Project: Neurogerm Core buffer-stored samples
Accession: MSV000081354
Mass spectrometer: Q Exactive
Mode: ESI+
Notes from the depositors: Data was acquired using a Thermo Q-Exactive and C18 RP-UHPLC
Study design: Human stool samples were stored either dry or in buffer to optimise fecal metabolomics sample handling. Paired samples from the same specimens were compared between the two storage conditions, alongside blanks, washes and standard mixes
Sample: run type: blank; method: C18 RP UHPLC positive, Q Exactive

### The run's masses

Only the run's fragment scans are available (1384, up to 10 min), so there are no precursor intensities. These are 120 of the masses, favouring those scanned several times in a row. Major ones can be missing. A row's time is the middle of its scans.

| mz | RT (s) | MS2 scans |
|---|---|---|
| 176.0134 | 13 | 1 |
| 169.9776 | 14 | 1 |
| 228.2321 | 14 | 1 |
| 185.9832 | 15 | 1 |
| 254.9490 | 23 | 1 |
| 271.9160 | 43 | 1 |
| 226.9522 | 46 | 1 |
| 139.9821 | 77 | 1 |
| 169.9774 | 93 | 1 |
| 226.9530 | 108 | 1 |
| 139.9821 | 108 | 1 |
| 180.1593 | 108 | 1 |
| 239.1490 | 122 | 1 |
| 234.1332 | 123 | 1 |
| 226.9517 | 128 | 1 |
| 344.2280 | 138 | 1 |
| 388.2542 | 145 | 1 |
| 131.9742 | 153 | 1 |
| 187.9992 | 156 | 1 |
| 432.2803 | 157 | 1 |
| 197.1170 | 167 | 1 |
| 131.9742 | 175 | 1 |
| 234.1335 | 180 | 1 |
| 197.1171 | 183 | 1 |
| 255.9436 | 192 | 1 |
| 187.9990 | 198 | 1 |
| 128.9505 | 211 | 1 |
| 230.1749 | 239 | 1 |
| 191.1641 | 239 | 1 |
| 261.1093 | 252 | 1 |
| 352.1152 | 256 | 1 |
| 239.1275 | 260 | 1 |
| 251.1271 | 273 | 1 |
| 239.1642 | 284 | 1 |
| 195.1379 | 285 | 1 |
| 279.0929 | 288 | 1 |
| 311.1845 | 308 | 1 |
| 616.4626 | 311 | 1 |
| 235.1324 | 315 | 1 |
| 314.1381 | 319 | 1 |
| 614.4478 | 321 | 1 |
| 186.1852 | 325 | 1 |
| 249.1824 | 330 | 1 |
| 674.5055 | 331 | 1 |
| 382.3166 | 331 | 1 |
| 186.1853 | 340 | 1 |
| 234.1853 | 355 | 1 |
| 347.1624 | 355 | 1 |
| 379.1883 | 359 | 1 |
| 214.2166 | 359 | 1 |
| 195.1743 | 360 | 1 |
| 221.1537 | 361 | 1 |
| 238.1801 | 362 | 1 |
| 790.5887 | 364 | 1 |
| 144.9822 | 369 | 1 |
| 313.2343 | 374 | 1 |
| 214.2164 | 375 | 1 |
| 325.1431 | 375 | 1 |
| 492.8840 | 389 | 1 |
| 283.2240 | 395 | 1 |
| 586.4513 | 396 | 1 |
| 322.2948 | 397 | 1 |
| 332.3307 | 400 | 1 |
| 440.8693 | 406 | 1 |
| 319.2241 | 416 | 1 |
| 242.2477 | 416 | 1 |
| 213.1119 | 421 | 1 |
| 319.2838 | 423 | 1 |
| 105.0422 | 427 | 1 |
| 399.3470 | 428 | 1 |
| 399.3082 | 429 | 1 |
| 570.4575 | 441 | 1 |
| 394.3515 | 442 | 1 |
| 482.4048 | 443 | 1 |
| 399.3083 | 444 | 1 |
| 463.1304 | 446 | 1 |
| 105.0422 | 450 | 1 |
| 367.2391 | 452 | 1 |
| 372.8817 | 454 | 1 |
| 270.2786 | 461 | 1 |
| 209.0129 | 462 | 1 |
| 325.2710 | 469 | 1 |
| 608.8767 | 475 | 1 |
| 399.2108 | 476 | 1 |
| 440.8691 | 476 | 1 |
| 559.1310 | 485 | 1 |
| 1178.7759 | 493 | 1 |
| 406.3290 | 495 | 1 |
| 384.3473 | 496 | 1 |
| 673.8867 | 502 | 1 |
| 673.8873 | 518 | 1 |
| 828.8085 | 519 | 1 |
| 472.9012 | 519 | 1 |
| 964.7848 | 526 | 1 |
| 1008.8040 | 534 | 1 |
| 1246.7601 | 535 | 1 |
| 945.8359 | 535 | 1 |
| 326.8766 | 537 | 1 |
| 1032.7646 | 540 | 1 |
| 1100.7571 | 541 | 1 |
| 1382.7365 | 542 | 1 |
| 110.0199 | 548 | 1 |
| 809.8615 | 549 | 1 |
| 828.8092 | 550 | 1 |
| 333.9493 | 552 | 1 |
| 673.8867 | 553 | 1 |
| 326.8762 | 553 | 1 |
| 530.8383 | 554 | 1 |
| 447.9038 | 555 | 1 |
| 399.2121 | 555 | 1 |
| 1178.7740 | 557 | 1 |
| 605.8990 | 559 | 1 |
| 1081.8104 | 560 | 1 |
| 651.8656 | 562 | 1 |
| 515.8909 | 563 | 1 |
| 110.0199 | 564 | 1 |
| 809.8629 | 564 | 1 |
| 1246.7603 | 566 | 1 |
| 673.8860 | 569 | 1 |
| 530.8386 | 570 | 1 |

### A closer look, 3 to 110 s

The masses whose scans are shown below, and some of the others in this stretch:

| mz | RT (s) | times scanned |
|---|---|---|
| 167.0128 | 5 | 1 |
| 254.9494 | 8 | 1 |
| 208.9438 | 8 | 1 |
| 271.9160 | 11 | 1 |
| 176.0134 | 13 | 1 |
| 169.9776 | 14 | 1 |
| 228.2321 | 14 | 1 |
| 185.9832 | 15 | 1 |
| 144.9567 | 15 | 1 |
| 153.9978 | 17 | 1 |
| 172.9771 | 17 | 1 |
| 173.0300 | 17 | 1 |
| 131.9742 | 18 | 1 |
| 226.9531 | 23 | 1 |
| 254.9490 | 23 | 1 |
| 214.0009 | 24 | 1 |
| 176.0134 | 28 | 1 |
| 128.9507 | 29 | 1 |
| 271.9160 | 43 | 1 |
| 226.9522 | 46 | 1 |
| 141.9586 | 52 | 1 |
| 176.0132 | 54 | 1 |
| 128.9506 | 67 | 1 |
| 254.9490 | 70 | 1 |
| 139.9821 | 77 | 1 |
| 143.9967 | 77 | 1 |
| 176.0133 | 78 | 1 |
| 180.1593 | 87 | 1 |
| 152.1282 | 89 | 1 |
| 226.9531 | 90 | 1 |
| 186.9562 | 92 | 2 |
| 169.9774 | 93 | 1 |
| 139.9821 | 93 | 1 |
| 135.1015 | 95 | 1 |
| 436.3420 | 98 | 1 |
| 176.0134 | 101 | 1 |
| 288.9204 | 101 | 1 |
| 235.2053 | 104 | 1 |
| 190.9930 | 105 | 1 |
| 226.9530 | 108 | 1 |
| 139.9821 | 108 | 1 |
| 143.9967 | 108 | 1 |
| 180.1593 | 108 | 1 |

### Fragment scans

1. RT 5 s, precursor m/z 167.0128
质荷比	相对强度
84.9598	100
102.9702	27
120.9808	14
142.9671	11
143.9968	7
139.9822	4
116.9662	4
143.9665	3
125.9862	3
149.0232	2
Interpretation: Likely calcium adduct ion: CaC5H7N2O2+. (p = 0.86)

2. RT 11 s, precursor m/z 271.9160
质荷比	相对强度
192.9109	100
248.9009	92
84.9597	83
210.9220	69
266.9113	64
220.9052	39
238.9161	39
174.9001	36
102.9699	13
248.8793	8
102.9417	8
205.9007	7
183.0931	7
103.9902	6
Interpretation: Reads as inorganic or metal-containing ion. (p = 0.80)

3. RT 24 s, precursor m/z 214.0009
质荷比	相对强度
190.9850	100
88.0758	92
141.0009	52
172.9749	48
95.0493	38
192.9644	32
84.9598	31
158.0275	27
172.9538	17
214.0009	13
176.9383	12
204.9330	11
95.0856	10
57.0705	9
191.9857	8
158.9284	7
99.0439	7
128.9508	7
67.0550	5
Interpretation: No formula scored well. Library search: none.

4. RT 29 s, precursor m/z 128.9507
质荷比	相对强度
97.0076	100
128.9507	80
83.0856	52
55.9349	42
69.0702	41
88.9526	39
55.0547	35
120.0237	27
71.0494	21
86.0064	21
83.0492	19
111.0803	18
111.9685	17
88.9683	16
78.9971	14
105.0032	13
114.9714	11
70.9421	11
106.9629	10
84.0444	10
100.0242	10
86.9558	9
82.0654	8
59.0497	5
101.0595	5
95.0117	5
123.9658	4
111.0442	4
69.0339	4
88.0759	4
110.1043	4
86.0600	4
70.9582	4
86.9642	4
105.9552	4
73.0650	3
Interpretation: Best ion formula, uncertain: C2H3Cl2O2+. Some main peaks are unassigned, so the spectrum may be mixed.

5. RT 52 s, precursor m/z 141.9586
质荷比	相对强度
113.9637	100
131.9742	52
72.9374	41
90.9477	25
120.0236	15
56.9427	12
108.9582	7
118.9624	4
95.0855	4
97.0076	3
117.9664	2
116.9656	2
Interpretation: Reads as inorganic or metal-containing ion. (p = 0.80)

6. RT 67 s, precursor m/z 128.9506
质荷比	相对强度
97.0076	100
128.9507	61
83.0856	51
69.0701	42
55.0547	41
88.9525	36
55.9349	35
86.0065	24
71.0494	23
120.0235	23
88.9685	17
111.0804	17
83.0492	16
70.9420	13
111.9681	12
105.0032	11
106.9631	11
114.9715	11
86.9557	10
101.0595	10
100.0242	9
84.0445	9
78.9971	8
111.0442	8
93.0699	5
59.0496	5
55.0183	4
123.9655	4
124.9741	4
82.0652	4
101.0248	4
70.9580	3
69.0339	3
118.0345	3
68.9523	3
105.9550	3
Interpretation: Best ion formula, uncertain: C2H3Cl2O2+. Some main peaks are unassigned, so the spectrum may be mixed.

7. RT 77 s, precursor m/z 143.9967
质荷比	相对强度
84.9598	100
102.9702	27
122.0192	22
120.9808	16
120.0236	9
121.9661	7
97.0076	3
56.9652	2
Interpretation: Reads as inorganic or metal-containing ion. (p = 0.80)

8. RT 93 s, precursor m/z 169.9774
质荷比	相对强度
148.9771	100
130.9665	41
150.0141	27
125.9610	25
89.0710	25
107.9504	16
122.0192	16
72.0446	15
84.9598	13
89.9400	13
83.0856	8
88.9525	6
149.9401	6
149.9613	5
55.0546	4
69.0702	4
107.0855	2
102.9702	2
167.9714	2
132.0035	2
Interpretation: Reads as inorganic or metal-containing ion. (p = 0.80)

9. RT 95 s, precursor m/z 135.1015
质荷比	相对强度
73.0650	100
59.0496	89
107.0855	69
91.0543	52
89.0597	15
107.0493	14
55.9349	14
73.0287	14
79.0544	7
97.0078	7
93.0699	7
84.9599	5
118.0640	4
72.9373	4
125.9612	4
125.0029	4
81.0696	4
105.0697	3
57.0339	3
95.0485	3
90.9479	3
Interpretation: Fragment formulas: 89.0597 C4H9O2+, 73.0650 C4H9O+, 73.0287 C3H5O2+, 59.0496 C3H7O+. Ion C6H15O3+, likely [M+H]+ of C6H14O3; structure open. (p = 0.98). Class: Organooxygen compounds.
Structure candidates for C6H14O3 [M+H]+, most likely first: 2-(2-Ethoxyethoxy)ethanol, CCOCCOCCO: 39%; not listed: 61%

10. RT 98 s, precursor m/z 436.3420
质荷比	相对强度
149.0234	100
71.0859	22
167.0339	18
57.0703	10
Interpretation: Fragments: 167.0339 C8H7O4+, 149.0234 C8H5O3+, 71.0859 C5H11+. Ion C26H46NO4+, likely [M+NH4]+ of C26H42O4; structure open. (p = 0.93). Class: Benzene and substituted derivatives.
Structure candidates for C26H42O4 [M+NH4]+, most likely first: Dinonyl phthalate, CCCCCCCCCOC(=O)c1ccccc1C(=O)OCCCCCCCCC: 11%; Octyl decyl phthalate, CCCCCCCCCCOC(=O)c1ccccc1C(=O)OCCCCCCCC: 5%; 1-O-heptyl 2-O-undecyl benzene-1,2-dicarboxylate, CCCCCCCCCCCOC(=O)c1ccccc1C(=O)OCCCCCCC: 4%; bis(2-ethylheptyl) benzene-1,2-dicarboxylate, CCCCCC(CC)COC(=O)c1ccccc1C(=O)OCC(CC)CCCCC: 3%; not listed: 77%

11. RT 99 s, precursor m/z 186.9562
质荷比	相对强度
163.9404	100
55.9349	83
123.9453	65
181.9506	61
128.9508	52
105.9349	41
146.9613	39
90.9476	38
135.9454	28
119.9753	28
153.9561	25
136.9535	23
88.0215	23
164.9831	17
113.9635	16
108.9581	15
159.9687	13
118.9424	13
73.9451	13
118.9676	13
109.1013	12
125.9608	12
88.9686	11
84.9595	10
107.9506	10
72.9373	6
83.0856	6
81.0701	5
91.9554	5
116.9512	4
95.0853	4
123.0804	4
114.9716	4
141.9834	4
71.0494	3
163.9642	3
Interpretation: Reads as inorganic or metal-containing ion. (p = 0.80)

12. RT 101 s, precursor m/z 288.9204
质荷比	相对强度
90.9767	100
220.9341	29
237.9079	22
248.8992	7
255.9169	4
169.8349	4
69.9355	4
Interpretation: Reads as inorganic or metal-containing ion. (p = 0.80)

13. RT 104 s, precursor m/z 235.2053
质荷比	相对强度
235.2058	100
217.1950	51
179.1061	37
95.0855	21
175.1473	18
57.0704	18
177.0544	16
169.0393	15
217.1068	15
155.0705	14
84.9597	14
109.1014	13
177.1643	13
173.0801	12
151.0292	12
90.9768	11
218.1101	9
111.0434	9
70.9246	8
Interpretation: Precursor loses H2O to 217.1950. Best ion formula, uncertain: C16H27O+.

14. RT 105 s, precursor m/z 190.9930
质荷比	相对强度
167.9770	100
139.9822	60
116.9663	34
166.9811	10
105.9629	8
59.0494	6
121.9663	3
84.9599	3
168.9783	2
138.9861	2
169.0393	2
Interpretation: Reads as inorganic or metal-containing ion. (p = 0.80)

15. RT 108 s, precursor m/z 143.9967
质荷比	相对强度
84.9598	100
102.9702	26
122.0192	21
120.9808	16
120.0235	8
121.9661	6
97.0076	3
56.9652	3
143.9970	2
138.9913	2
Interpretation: Reads as inorganic or metal-containing ion. (p = 0.80)

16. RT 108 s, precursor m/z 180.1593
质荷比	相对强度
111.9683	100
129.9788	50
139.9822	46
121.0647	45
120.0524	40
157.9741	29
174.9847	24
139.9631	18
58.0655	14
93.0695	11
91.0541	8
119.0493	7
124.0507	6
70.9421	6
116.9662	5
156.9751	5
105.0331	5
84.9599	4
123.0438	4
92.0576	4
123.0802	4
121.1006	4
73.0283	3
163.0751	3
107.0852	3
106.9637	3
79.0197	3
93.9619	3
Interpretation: No formula scored well. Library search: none.

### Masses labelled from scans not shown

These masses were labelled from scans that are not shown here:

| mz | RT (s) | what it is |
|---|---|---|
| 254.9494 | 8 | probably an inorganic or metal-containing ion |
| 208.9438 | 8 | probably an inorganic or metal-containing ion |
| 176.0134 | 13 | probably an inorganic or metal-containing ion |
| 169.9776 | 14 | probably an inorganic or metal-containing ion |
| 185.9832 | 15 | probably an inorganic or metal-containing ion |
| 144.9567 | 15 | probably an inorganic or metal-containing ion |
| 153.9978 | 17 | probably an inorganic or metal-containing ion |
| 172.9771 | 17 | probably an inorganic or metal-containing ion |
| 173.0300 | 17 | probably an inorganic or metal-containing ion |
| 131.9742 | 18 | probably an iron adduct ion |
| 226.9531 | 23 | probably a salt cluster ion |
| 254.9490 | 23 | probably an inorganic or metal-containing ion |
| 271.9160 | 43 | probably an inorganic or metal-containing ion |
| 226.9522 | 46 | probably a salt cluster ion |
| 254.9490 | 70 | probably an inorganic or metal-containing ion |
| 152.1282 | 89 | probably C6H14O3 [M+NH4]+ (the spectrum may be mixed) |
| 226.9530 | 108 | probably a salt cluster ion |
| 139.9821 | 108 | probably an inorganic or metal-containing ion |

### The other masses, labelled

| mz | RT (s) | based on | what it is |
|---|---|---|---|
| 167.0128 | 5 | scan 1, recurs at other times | probably a calcium adduct ion (perhaps background, or a peak's tail) |
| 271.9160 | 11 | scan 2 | probably an inorganic or metal-containing ion |
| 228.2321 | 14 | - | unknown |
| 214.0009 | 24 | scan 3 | unknown |
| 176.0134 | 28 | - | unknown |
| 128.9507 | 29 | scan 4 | tentatively C2H3Cl2O2+ (the spectrum may be mixed) |
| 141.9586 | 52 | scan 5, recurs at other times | probably an inorganic or metal-containing ion (perhaps background, or a peak's tail) |
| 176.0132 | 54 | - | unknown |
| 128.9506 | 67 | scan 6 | tentatively C2H3Cl2O2+ (the spectrum may be mixed) |
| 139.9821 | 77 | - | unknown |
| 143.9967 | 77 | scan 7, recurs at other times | probably an inorganic or metal-containing ion (perhaps background, or a peak's tail) |
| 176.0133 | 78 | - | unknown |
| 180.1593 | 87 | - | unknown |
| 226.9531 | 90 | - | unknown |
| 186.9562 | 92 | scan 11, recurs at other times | probably an inorganic or metal-containing ion (perhaps background, or a peak's tail) |
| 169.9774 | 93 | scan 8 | probably an inorganic or metal-containing ion |
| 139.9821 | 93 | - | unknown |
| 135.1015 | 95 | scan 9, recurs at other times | probably C6H14O3 [M+H]+ (perhaps background, or a peak's tail) |
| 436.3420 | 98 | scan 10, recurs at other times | probably C26H42O4 [M+NH4]+ (perhaps background, or a peak's tail) |
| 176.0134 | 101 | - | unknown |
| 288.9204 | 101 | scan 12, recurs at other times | probably an inorganic or metal-containing ion (perhaps background, or a peak's tail) |
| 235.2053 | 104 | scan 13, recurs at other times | tentatively C16H27O+ (perhaps background, or a peak's tail) |
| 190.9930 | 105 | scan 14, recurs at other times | probably an inorganic or metal-containing ion (perhaps background, or a peak's tail) |
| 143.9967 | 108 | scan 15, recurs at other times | probably an inorganic or metal-containing ion (perhaps background, or a peak's tail) |
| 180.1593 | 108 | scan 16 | unknown |